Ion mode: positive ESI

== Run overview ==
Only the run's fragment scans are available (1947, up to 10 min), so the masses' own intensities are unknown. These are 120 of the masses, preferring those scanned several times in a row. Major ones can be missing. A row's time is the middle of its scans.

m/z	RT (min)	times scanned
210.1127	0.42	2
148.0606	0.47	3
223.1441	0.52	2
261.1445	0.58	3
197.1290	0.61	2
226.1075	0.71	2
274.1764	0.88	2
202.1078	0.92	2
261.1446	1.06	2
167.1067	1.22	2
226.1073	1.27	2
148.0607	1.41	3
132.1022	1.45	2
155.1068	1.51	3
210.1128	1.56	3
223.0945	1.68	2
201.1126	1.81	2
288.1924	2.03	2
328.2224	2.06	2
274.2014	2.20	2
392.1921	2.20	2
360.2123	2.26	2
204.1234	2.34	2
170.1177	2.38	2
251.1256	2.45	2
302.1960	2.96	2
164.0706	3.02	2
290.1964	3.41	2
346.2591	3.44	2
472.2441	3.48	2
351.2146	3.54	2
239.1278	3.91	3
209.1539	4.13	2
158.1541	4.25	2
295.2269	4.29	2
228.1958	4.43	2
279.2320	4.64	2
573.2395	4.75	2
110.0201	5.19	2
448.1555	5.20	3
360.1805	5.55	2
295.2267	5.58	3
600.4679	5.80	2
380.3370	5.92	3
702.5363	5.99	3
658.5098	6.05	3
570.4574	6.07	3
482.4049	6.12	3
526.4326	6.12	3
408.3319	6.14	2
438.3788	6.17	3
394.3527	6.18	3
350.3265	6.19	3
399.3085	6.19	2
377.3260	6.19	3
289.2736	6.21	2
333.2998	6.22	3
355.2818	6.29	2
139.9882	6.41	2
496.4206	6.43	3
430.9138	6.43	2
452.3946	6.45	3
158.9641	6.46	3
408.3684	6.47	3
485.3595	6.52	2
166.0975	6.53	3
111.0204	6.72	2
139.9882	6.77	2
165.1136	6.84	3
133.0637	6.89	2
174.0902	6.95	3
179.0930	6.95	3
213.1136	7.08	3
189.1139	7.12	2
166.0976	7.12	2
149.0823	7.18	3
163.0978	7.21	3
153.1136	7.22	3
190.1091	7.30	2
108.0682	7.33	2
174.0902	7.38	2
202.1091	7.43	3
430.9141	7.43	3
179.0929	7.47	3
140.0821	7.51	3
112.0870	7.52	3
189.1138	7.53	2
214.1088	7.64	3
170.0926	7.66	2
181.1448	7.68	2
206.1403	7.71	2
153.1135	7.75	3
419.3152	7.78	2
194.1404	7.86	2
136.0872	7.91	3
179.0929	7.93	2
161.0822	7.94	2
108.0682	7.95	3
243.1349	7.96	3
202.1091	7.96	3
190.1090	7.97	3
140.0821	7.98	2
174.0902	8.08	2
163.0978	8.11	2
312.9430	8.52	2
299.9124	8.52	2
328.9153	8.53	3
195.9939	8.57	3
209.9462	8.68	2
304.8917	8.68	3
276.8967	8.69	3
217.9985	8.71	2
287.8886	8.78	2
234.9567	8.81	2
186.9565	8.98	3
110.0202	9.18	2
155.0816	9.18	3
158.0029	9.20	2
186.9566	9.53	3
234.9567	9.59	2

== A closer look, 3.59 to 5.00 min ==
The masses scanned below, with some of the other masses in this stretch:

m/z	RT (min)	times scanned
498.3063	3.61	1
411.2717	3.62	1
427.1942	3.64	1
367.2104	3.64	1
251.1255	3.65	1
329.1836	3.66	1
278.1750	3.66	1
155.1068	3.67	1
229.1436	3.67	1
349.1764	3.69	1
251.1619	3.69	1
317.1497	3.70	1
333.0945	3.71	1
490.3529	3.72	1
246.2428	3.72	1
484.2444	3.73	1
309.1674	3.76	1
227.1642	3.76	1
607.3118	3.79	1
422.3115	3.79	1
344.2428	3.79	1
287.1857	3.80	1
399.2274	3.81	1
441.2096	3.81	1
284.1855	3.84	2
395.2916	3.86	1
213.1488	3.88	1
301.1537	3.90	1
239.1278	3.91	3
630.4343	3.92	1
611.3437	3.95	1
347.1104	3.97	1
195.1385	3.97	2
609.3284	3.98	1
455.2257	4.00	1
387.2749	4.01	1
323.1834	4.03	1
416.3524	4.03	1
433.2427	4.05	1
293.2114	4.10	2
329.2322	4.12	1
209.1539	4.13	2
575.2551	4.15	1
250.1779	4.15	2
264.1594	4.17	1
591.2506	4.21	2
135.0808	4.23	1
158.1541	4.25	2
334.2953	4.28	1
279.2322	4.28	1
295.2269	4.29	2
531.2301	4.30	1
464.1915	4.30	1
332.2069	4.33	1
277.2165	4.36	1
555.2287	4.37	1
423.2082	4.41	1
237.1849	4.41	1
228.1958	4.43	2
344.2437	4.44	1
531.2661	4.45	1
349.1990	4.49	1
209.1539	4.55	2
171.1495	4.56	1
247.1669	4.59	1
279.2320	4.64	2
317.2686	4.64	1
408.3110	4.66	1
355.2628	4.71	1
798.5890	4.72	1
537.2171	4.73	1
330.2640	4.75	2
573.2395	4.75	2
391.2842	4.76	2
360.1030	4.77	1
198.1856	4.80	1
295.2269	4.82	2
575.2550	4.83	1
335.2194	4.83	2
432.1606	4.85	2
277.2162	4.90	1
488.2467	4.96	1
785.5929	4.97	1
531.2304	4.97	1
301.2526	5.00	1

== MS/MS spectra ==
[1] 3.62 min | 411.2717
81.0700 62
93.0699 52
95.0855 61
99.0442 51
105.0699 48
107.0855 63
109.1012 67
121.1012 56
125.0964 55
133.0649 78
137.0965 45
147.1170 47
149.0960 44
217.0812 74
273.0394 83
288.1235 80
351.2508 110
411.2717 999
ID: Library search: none. Formula: undetermined. Precursor loses C2H4O2 to 351.2508. By mass alone: 149.0960 C10H13O+, 147.1170 C11H15+, 137.0965 C9H13O+, 125.0964 C8H13O+, 121.1012 C9H13+, 109.1012 C8H13+, 107.0855 C8H11+, 105.0699 C8H9+, 99.0442 C5H7O2+, 95.0855 C7H11+, 93.0699 C7H9+, 81.0700 C6H9+.

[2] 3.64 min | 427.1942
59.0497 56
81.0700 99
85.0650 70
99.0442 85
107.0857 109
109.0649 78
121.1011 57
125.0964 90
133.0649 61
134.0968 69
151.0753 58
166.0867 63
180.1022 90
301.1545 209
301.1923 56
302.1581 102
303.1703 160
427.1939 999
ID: Tentative composition C19H32NaO9+. This scan alone may not settle the call.
Peak assignments: 59.0497: C3H7O+; 81.0700: C6H9+; 85.0650: C5H9O+; 99.0442: C5H7O2+; 107.0857: C8H11+; 109.0649: C7H9O+; 121.1011: C9H13+; 125.0964: C8H13O+; 133.0649: C9H9O+; 151.0753: C9H11O2+; 427.1939: precursor

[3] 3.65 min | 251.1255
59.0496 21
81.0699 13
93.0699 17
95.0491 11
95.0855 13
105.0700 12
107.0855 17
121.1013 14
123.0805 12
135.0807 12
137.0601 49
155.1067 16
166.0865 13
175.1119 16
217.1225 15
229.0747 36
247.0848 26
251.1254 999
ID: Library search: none. Formula: undetermined. By mass alone: 155.1067 C9H15O2+, 123.0805 C8H11O+, 121.1013 C9H13+, 107.0855 C8H11+, 95.0855 C7H11+, 95.0491 C6H7O+, 93.0699 C7H9+, 81.0699 C6H9+, 59.0496 C3H7O+.

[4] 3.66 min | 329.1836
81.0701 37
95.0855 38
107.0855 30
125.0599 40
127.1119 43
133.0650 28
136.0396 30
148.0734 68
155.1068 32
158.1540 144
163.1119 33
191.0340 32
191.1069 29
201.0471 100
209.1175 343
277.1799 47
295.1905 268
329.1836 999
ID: Tentative composition C17H26N2NaO3+. This scan alone may not settle the call.
Peak assignments: 81.0701: C6H9+; 95.0855: C7H11+; 107.0855: C8H11+; 125.0599: C7H9O2+; 127.1119: C8H15O+; 133.0650: C9H9O+; 136.0396: C7H6NO2+; 148.0734: C7H11NNaO+; 155.1068: C9H15O2+; 158.1540: C9H20NO+; 163.1119: C11H15O+; 191.1069: C12H15O2+; 209.1175: C12H17O3+; 277.1799: C17H25O3+; 329.1836: precursor

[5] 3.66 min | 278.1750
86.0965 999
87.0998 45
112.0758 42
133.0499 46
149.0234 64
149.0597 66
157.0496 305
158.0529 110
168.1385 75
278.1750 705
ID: Tentatively O=C(CCCCc1ccc(O)c(O)c1)N1CCCCC1 (C16H23NO3, [M+H]+). Likely class: Piperidines.
Peak assignments: 86.0965: C5H12N+; 112.0758: C6H10NO+; 149.0234: C8H5O3+; 149.0597: C9H9O2+; 168.1385: C10H18NO+; 278.1750: precursor
Candidates for C16H23NO3 [M+H]+, with the chance of each: O=C(CCCCc1ccc(O)c(O)c1)N1CCCCC1 (0.52); other (0.48)

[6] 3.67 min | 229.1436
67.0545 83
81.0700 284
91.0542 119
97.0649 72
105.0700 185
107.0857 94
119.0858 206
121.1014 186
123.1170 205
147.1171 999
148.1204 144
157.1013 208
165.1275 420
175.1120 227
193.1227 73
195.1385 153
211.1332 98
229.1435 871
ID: Level 3: C12H20O4 | [M+H]+ | FA 12:2;O2 or isomer. Compound class: fatty acid.
Peak assignments: 67.0545: C5H7+; 81.0700: C6H9+; 91.0542: C7H7+; 97.0649: C6H9O+; 105.0700: C8H9+; 107.0857: C8H11+; 119.0858: C9H11+; 121.1014: C9H13+; 123.1170: C9H15+; 147.1171: C11H15+; 157.1013: C12H13+; 165.1275: C11H17O+; 175.1120: C12H15O+; 193.1227: C12H17O2+; 229.1435: precursor

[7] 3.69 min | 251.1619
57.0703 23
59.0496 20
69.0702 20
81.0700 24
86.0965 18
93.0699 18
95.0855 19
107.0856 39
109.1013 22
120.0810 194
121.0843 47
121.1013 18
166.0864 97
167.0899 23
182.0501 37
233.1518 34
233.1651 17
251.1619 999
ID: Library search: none. Formula: undetermined. Precursor loses H2O to 233.1518. By mass alone: 109.1013 C8H13+, 95.0855 C7H11+, 86.0965 C5H12N+, 81.0700 C6H9+, 69.0702 C5H9+, 59.0496 C3H7O+, 57.0703 C4H9+.

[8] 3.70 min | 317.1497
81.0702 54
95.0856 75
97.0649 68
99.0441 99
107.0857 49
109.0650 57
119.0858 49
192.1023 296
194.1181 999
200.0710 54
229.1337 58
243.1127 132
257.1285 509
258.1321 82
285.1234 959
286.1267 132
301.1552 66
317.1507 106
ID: Ion C17H21N2O4+, likely [M+H]+ of C17H20N2O4; structure open.
Peak assignments: 81.0702: C6H9+; 95.0856: C7H11+; 97.0649: C6H9O+; 99.0441: C5H7O2+; 107.0857: C8H11+; 109.0650: C7H9O+; 119.0858: C9H11+; 192.1023: C11H14NO2+; 194.1181: C11H16NO2+; 200.0710: C12H10NO2+; 229.1337: C14H17N2O+; 243.1127: C14H15N2O2+; 257.1285: C15H17N2O2+; 285.1234: C16H17N2O3+; 317.1507: precursor
Candidates for C17H20N2O4 [M+H]+, with the chance of each: COC(=O)C1=C(C)N(C)C(C)=C(C(=O)OC)C1c1ccccn1 (0.07); COC(=O)C1CC2c3cccc(NC=O)c3C(=O)CC2N(C)C1 (0.03); other (0.90)

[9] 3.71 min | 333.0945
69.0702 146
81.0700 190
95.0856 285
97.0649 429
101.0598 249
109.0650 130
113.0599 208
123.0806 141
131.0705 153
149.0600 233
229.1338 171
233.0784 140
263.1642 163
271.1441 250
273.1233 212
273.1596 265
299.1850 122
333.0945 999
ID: Tentative composition C15H18NaO7+. Another ion of the same compound would help confirm this.
Peak assignments: 69.0702: C5H9+; 81.0700: C6H9+; 95.0856: C7H11+; 97.0649: C6H9O+; 101.0598: C5H9O2+; 109.0650: C7H9O+; 113.0599: C6H9O2+; 123.0806: C8H11O+; 131.0705: C6H11O3+; 149.0600: C9H9O2+; 233.0784: C11H14NaO4+; 333.0945: precursor

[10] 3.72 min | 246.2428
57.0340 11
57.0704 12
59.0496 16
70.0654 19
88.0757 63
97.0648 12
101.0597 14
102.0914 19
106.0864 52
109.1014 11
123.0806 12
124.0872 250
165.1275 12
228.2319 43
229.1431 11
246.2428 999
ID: Composition C14H32NO2+; not identified further.

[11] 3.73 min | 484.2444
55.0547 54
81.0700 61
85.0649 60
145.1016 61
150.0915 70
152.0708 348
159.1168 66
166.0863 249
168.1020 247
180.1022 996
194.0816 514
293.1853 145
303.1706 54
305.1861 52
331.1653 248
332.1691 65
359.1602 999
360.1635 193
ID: Ion C26H34N3O6+, likely [M+H]+ of C26H33N3O6; structure open. Likely class: Tetrapyrroles and derivatives.
Peak assignments: 55.0547: C4H7+; 81.0700: C6H9+; 85.0649: C5H9O+; 145.1016: C11H13+; 150.0915: C9H12NO+; 152.0708: C8H10NO2+; 159.1168: C12H15+; 166.0863: C9H12NO2+; 168.1020: C9H14NO2+; 180.1022: C10H14NO2+; 194.0816: C10H12NO3+; 293.1853: C16H25N2O3+; 303.1706: C17H23N2O3+; 305.1861: C17H25N2O3+; 331.1653: C18H23N2O4+; 359.1602: C19H23N2O5+

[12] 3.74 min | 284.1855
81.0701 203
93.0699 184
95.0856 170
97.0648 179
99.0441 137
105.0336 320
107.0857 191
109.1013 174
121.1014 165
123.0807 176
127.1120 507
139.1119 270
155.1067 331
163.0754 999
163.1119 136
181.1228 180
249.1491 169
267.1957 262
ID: Ion C15H26NO4+, likely [M+NH4]+ of C15H22O4; structure open. Likely class: Benzene and substituted derivatives.
Peak assignments: 81.0701: C6H9+; 93.0699: C7H9+; 95.0856: C7H11+; 97.0648: C6H9O+; 99.0441: C5H7O2+; 105.0336: C7H5O+; 107.0857: C8H11+; 109.1013: C8H13+; 121.1014: C9H13+; 123.0807: C8H11O+; 127.1120: C8H15O+; 139.1119: C9H15O+; 155.1067: C9H15O2+; 163.1119: C11H15O+; 181.1228: C11H17O2+; 249.1491: C15H21O3+

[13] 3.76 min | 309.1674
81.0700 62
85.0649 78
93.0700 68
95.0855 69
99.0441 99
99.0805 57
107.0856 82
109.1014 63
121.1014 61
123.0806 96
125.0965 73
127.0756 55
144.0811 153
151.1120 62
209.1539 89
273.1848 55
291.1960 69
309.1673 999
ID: Ion C15H26NaO5+, likely [M+Na]+ of C15H26O5; structure open.
Peak assignments: 81.0700: C6H9+; 85.0649: C5H9O+; 93.0700: C7H9+; 95.0855: C7H11+; 99.0441: C5H7O2+; 99.0805: C6H11O+; 107.0856: C8H11+; 109.1014: C8H13+; 121.1014: C9H13+; 123.0806: C8H11O+; 125.0965: C8H13O+; 127.0756: C7H11O2+; 151.1120: C10H15O+; 209.1539: C13H21O2+; 309.1673: precursor

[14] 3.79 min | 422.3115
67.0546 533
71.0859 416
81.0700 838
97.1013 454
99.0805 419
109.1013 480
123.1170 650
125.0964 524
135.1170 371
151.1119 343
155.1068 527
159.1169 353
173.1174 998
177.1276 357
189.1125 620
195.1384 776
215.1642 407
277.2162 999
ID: Likely the lipid MG 18:1;O3 (C21H40O7, [M+NH4]+).
Peak assignments: 67.0546: C5H7+; 71.0859: C5H11+; 81.0700: C6H9+; 97.1013: C7H13+; 99.0805: C6H11O+; 109.1013: C8H13+; 123.1170: C9H15+; 125.0964: C8H13O+; 135.1170: C10H15+; 151.1119: C10H15O+; 155.1068: C9H15O2+; 159.1169: C12H15+; 173.1174: C9H17O3+; 177.1276: C12H17O+; 189.1125: C9H17O4+; 195.1384: C12H19O2+; 215.1642: C12H23O3+; 277.2162: C18H29O2+

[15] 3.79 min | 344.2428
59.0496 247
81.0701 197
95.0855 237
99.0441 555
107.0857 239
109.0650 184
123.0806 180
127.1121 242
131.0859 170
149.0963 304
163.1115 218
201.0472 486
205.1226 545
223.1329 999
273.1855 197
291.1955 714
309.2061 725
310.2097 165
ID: Ion C18H34NO5+, likely [M+NH4]+ of C18H30O5; structure open.
Peak assignments: 59.0496: C3H7O+; 81.0701: C6H9+; 95.0855: C7H11+; 99.0441: C5H7O2+; 107.0857: C8H11+; 109.0650: C7H9O+; 123.0806: C8H11O+; 127.1121: C8H15O+; 131.0859: C10H11+; 149.0963: C10H13O+; 163.1115: C11H15O+; 273.1855: C18H25O2+; 291.1955: C18H27O3+; 309.2061: C18H29O4+

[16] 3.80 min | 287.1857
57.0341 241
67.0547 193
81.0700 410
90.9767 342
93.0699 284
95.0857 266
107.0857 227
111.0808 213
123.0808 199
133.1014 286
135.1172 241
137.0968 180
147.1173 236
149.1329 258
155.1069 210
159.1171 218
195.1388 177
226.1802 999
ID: Elutes with scan 13, and together they fit one molecule, C15H26O5, as [M+Na]+ there and [M+H]+ here. So this ion is probably C15H27O5+.
Peak assignments: 57.0341: C3H5O+; 67.0547: C5H7+; 81.0700: C6H9+; 93.0699: C7H9+; 95.0857: C7H11+; 107.0857: C8H11+; 111.0808: C7H11O+; 123.0808: C8H11O+; 133.1014: C10H13+; 135.1172: C10H15+; 137.0968: C9H13O+; 147.1173: C11H15+; 149.1329: C11H17+; 155.1069: C9H15O2+; 159.1171: C12H15+; 195.1388: C12H19O2+

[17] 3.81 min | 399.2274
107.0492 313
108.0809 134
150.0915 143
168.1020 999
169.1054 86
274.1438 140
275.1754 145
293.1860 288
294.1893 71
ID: Ion C23H31N2O4+, likely [M+H]+ of C23H30N2O4; structure open.
Peak assignments: 107.0492: C7H7O+; 108.0809: C7H10N+; 150.0915: C9H12NO+; 168.1020: C9H14NO2+; 274.1438: C16H20NO3+; 275.1754: C16H23N2O2+; 293.1860: C16H25N2O3+

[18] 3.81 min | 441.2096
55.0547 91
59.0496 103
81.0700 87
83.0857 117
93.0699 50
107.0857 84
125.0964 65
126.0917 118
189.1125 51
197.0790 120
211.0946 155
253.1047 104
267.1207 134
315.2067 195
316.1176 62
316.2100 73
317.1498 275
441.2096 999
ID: Composition C20H34NaO9+; not identified further. Likely class: Glycerolipids.
Peak assignments: 55.0547: C4H7+; 59.0496: C3H7O+; 81.0700: C6H9+; 83.0857: C6H11+; 93.0699: C7H9+; 107.0857: C8H11+; 125.0964: C8H13O+; 189.1125: C9H17O4+; 197.0790: C8H14NaO4+; 211.0946: C9H16NaO4+; 253.1047: C11H18NaO5+; 267.1207: C12H20NaO5+; 441.2096: precursor

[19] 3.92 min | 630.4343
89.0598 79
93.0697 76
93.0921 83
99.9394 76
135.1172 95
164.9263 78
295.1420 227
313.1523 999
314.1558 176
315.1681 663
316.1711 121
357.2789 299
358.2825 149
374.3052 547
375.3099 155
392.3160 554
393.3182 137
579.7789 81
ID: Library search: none. Formula: undetermined. By mass alone: 135.1172 C10H15+, 93.0697 C7H9+, 89.0598 C4H9O2+.

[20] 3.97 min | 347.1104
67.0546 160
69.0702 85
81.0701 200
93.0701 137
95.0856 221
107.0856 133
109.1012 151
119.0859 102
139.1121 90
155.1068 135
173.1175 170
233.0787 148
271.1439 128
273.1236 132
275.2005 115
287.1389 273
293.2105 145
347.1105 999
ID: Ion C16H20NaO7+, likely [M+Na]+ of C16H20O7; structure open. Another ion of the same compound would help confirm this.
Peak assignments: 67.0546: C5H7+; 69.0702: C5H9+; 81.0701: C6H9+; 93.0701: C7H9+; 95.0856: C7H11+; 107.0856: C8H11+; 109.1012: C8H13+; 119.0859: C9H11+; 139.1121: C9H15O+; 155.1068: C9H15O2+; 173.1175: C9H17O3+; 233.0787: C11H14NaO4+; 347.1105: precursor

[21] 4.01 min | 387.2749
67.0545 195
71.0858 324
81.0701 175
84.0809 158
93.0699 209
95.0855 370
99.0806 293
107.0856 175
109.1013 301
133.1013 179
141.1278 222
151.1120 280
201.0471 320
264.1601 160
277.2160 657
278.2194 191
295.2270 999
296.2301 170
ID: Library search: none. Formula: undetermined. By mass alone: 151.1120 C10H15O+, 141.1278 C9H17O+, 133.1013 C10H13+, 109.1013 C8H13+, 107.0856 C8H11+, 99.0806 C6H11O+, 95.0855 C7H11+, 93.0699 C7H9+, 84.0809 C5H10N+, 81.0701 C6H9+, 71.0858 C5H11+, 67.0545 C5H7+. Often a marker: 84.0809 (lysine or pipecolate immonium); isomers are possible.

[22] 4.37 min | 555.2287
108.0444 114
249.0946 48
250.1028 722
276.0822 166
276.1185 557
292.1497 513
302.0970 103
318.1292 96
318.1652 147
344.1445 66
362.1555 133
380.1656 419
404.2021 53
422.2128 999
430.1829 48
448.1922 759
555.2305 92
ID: Ion C33H32FN2O5+, likely [M+H]+ of C33H31FN2O5; structure open. Likely class: Pyrroles.
Peak assignments: 108.0444: C6H6NO+; 250.1028: C17H13FN+; 276.1185: C19H15FN+; 292.1497: C20H19FN+; 318.1652: C22H21FN+; 430.1829: C27H25FNO3+; 555.2305: precursor

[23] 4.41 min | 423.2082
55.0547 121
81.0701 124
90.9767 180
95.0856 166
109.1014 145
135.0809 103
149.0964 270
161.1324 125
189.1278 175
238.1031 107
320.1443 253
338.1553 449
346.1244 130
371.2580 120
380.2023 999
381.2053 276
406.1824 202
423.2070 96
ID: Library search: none. Candidate ion formulas, none certain: C16H31N4O9+ 0.77; C28H27N2O2+ 0.10. Under C16H31N4O9+: fragment formulas: 406.1824 C16H28N3O9+, 380.2023 C15H30N3O8+, 346.1244 C13H20N3O8+, 338.1553 C12H24N3O8+, 320.1443 C12H22N3O7+, 238.1031 C7H16N3O6+, 189.1278 C13H17O+, 161.1324 C12H17+, 149.0964 C10H13O+, 135.0809 C9H11O+, 109.1014 C8H13+, 95.0856 C7H11+, 81.0701 C6H9+, 55.0547 C4H7+. Precursor loses NH3 to 406.1824, HNCO to 380.2023.

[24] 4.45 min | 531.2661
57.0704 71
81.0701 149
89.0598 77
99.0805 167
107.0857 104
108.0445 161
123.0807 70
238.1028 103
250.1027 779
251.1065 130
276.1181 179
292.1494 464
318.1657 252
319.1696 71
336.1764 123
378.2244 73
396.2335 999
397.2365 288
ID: Ion C32H36FN2O4+, likely [M+H]+ of C32H35FN2O4; structure open. Likely class: Pyrroles.
Peak assignments: 57.0704: C4H9+; 81.0701: C6H9+; 99.0805: C6H11O+; 107.0857: C8H11+; 108.0445: C6H6NO+; 123.0807: C8H11O+; 238.1028: C16H13FN+; 250.1027: C17H13FN+; 276.1181: C19H15FN+; 292.1494: C20H19FN+; 318.1657: C22H21FN+; 378.2244: C25H29FNO+
Candidates for C32H35FN2O4 [M+H]+, with the chance of each: CC(O)CC(O)CCn1c(-c2ccc(F)cc2)c(-c2ccccc2)c(C(=O)Nc2ccc(O)cc2)c1C(C)C (in silico) (0.13); CC(O)CC(O)CCn1c(-c2ccc(F)cc2)c(-c2ccccc2)c(C(=O)Nc2ccccc2O)c1C(C)C (in silico) (0.07); other (0.80)

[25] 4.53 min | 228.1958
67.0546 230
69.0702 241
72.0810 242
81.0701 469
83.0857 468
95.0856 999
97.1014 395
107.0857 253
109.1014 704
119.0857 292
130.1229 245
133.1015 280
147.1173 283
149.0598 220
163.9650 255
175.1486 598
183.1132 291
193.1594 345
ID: Composition C13H26NO2+; not identified further.
Peak assignments: 67.0546: C5H7+; 69.0702: C5H9+; 81.0701: C6H9+; 83.0857: C6H11+; 95.0856: C7H11+; 97.1014: C7H13+; 107.0857: C8H11+; 109.1014: C8H13+; 119.0857: C9H11+; 133.1015: C10H13+; 147.1173: C11H15+; 175.1486: C13H19+; 193.1594: C13H21O+

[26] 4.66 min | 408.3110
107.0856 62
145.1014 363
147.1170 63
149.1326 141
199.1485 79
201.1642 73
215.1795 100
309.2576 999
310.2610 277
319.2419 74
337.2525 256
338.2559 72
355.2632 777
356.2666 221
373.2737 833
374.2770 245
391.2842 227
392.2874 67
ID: C24H38O4, [M+NH4]+: 12-Ketolithocholic acid or an isomer (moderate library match). CC(CCC(=O)O)C1CCC2C3CCC4CC(O)CCC4(C)C3CC(=O)C12C. Belongs to Lipids and lipid-like molecules > Steroids and steroid derivatives.
Peak assignments: 107.0856: C8H11+; 145.1014: C11H13+; 147.1170: C11H15+; 149.1326: C11H17+; 199.1485: C15H19+; 201.1642: C15H21+; 215.1795: C16H23+; 309.2576: C23H33+; 337.2525: C24H33O+; 355.2632: C24H35O2+; 373.2737: C24H37O3+; 391.2842: C24H39O4+

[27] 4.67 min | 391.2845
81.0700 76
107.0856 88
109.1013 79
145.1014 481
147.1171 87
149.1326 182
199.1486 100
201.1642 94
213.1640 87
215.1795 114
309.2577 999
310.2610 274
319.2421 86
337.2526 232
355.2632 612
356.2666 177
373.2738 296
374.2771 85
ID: C24H38O4, seen as [M+H]+. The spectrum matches 12-Ketolithocholic acid, CC(CCC(=O)O)C1CCC2C3CCC4CC(O)CCC4(C)C3CC(=O)C12C (MSI level 2). Belongs to Lipids and lipid-like molecules / Steroids and steroid derivatives.
Peak assignments: 81.0700: C6H9+; 107.0856: C8H11+; 109.1013: C8H13+; 145.1014: C11H13+; 147.1171: C11H15+; 149.1326: C11H17+; 199.1486: C15H19+; 201.1642: C15H21+; 213.1640: C16H21+; 215.1795: C16H23+; 309.2577: C23H33+; 319.2421: C24H31+; 337.2526: C24H33O+; 355.2632: C24H35O2+; 373.2738: C24H37O3+

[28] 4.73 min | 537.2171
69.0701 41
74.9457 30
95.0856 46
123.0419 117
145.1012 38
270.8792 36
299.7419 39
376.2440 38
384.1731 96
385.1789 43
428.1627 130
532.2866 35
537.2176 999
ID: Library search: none. Formula: undetermined. By mass alone: 145.1012 C11H13+, 95.0856 C7H11+, 69.0701 C5H9+.

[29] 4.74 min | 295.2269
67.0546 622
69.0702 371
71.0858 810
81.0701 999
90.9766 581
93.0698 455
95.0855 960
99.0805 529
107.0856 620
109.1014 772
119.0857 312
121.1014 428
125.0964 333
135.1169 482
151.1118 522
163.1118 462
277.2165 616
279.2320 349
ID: Ion C18H31O3+, likely [M+H]+ of C18H30O3; structure open.
Peak assignments: 67.0546: C5H7+; 69.0702: C5H9+; 71.0858: C5H11+; 81.0701: C6H9+; 93.0698: C7H9+; 95.0855: C7H11+; 99.0805: C6H11O+; 107.0856: C8H11+; 109.1014: C8H13+; 119.0857: C9H11+; 121.1014: C9H13+; 125.0964: C8H13O+; 135.1169: C10H15+; 151.1118: C10H15O+; 163.1118: C11H15O+; 277.2165: C18H29O2+

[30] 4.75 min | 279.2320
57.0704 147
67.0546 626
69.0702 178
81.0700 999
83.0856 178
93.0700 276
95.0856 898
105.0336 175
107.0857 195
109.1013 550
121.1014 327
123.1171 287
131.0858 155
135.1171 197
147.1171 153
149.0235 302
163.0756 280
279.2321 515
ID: Composition C18H31O2+; not identified further. Likely class: Fatty Acyls.
Peak assignments: 57.0704: C4H9+; 67.0546: C5H7+; 69.0702: C5H9+; 81.0700: C6H9+; 83.0856: C6H11+; 93.0700: C7H9+; 95.0856: C7H11+; 105.0336: C7H5O+; 107.0857: C8H11+; 109.1013: C8H13+; 121.1014: C9H13+; 123.1171: C9H15+; 131.0858: C10H11+; 135.1171: C10H15+; 147.1171: C11H15+; 279.2321: precursor

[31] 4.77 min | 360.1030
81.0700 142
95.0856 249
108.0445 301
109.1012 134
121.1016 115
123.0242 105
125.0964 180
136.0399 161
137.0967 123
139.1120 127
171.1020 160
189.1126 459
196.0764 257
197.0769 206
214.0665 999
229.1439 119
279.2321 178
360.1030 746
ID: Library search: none. Candidate ion formulas, none certain: C13H18N3O9+ 0.09. By mass alone: 139.1120 C9H15O+, 137.0967 C9H13O+, 125.0964 C8H13O+, 121.1016 C9H13+, 109.1012 C8H13+, 108.0445 C6H6NO+, 95.0856 C7H11+, 81.0700 C6H9+.

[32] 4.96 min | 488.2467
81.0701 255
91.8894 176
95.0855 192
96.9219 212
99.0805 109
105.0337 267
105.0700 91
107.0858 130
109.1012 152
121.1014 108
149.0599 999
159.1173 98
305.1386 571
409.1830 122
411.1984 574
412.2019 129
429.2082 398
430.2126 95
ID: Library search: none. Candidate ion formulas, none certain: C27H38NO5S+ 0.71. Under C27H38NO5S+: assigned ions: 429.2082 C25H33O4S+, 411.1984 C25H31O3S+, 409.1830 C25H29O3S+, 305.1386 C17H21O5+, 159.1173 C12H15+, 149.0599 C9H9O2+, 121.1014 C9H13+, 109.1012 C8H13+, 107.0858 C8H11+, 105.0700 C8H9+, 105.0337 C7H5O+, 99.0805 C6H11O+, 95.0855 C7H11+, 81.0701 C6H9+.

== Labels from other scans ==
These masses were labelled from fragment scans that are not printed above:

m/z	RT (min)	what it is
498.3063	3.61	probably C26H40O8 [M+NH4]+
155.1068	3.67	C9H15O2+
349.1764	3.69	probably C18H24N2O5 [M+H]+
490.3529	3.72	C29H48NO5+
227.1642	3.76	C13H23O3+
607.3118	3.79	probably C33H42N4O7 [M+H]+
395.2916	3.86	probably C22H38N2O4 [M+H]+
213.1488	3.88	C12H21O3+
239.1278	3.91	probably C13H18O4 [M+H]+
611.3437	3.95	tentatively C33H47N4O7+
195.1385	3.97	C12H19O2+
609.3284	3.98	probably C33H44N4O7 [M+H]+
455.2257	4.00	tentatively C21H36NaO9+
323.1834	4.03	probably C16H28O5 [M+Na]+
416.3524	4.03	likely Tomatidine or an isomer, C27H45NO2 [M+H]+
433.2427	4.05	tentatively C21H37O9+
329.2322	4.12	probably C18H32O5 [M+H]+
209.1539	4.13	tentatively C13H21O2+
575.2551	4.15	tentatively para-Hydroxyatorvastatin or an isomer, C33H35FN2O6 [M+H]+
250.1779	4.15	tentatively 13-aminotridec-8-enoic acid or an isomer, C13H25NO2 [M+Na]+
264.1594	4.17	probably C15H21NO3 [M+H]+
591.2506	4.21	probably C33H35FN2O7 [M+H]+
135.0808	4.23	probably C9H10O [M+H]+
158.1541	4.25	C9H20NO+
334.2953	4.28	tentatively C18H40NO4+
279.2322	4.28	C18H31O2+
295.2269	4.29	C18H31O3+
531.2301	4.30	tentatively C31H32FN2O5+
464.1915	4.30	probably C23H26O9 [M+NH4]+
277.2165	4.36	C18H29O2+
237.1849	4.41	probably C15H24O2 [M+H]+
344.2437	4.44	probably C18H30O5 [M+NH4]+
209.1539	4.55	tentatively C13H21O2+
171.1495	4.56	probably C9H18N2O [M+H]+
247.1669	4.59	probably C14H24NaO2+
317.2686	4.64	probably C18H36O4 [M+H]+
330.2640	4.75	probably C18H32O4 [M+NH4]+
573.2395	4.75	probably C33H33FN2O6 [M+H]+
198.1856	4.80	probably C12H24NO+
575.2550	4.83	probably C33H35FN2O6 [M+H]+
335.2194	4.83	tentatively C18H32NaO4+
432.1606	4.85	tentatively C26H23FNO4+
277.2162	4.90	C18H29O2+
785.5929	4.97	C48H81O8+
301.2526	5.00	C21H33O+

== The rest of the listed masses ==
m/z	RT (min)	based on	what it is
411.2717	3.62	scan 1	unassigned
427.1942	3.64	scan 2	tentatively C19H32NaO9+
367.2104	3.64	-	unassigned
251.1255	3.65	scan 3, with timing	probably [M+Na]+ of the molecule that gives 229.1436 (tentatively FA 12:2;O2 or an isomer)
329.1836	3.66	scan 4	tentatively C17H26N2NaO3+
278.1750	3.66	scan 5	tentatively O=C(CCCCc1ccc(O)c(O)c1)N1CCCCC1, C16H23NO3 [M+H]+
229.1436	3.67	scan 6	tentatively FA 12:2;O2 or an isomer, C12H20O4 [M+H]+
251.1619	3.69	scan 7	unassigned
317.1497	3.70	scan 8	probably C17H20N2O4 [M+H]+
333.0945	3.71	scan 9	tentatively C15H18NaO7+
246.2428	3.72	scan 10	probably C14H32NO2+
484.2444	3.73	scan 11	probably C26H33N3O6 [M+H]+
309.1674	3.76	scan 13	probably C15H26O5 [M+Na]+
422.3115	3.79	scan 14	likely MG 18:1;O3, C21H40O7 [M+NH4]+
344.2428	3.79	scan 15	probably C18H30O5 [M+NH4]+
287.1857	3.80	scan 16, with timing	probably [M+H]+ of the molecule that gives 309.1674 (C15H26O5)
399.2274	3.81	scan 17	probably C23H30N2O4 [M+H]+
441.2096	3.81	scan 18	C20H34NaO9+
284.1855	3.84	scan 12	probably C15H22O4 [M+NH4]+
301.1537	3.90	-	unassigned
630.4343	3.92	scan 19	unassigned
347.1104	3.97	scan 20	probably C16H20O7 [M+Na]+
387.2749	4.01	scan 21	unassigned
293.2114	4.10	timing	probably [M+H-2H2O]+ of the molecule that gives 329.2322 (C18H32O5)
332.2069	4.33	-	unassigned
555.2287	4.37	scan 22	probably C33H31FN2O5 [M+H]+
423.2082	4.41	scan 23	unassigned
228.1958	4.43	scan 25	C13H26NO2+
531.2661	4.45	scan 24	probably C32H35FN2O4 [M+H]+
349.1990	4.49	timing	probably [M+Na]+ of the molecule that gives 344.2437 (C18H30O5)
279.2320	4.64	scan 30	C18H31O2+
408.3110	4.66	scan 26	tentatively 12-Ketolithocholic acid or an isomer, C24H38O4 [M+NH4]+
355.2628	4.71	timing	probably [M+H-2H2O]+ of the molecule that gives 408.3110 (tentatively 12-Ketolithocholic acid or an isomer)
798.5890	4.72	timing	probably [2M+NH4]+ of the molecule that gives 408.3110 (tentatively 12-Ketolithocholic acid or an isomer)
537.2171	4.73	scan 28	unassigned
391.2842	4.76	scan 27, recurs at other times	putatively 12-Ketolithocholic acid, C24H38O4 [M+H]+ (perhaps background, or a peak's tail)
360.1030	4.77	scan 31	unassigned
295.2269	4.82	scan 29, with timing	probably [M+H-H2O]+ of the molecule that gives 330.2640 (C18H32O4)
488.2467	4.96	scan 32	unassigned
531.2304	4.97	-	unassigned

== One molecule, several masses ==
- At 3.67 min, 2 masses probably come from one molecule, tentatively FA 12:2;O2 or an isomer (C12H20O4): 229.1436 [M+H]+ and 251.1255 [M+Na]+.
- At 3.76 min, 2 masses probably come from one molecule, C15H26O5: 309.1674 [M+Na]+ and 287.1857 [M+H]+.
- At 4.12 min, 2 masses probably come from one molecule, C18H32O5: 329.2322 [M+H]+ and 293.2114 [M+H-2H2O]+.
- At 4.44 min, 2 masses probably come from one molecule, C18H30O5: 344.2437 [M+NH4]+ and 349.1990 [M+Na]+.
- At 4.66 min, 3 masses probably come from one molecule, tentatively 12-Ketolithocholic acid or an isomer (C24H38O4): 408.3110 [M+NH4]+, 355.2628 [M+H-2H2O]+ and 798.5890 [2M+NH4]+.
- At 4.75 min, 2 masses probably come from one molecule, C18H32O4: 330.2640 [M+NH4]+ and 295.2269 [M+H-H2O]+.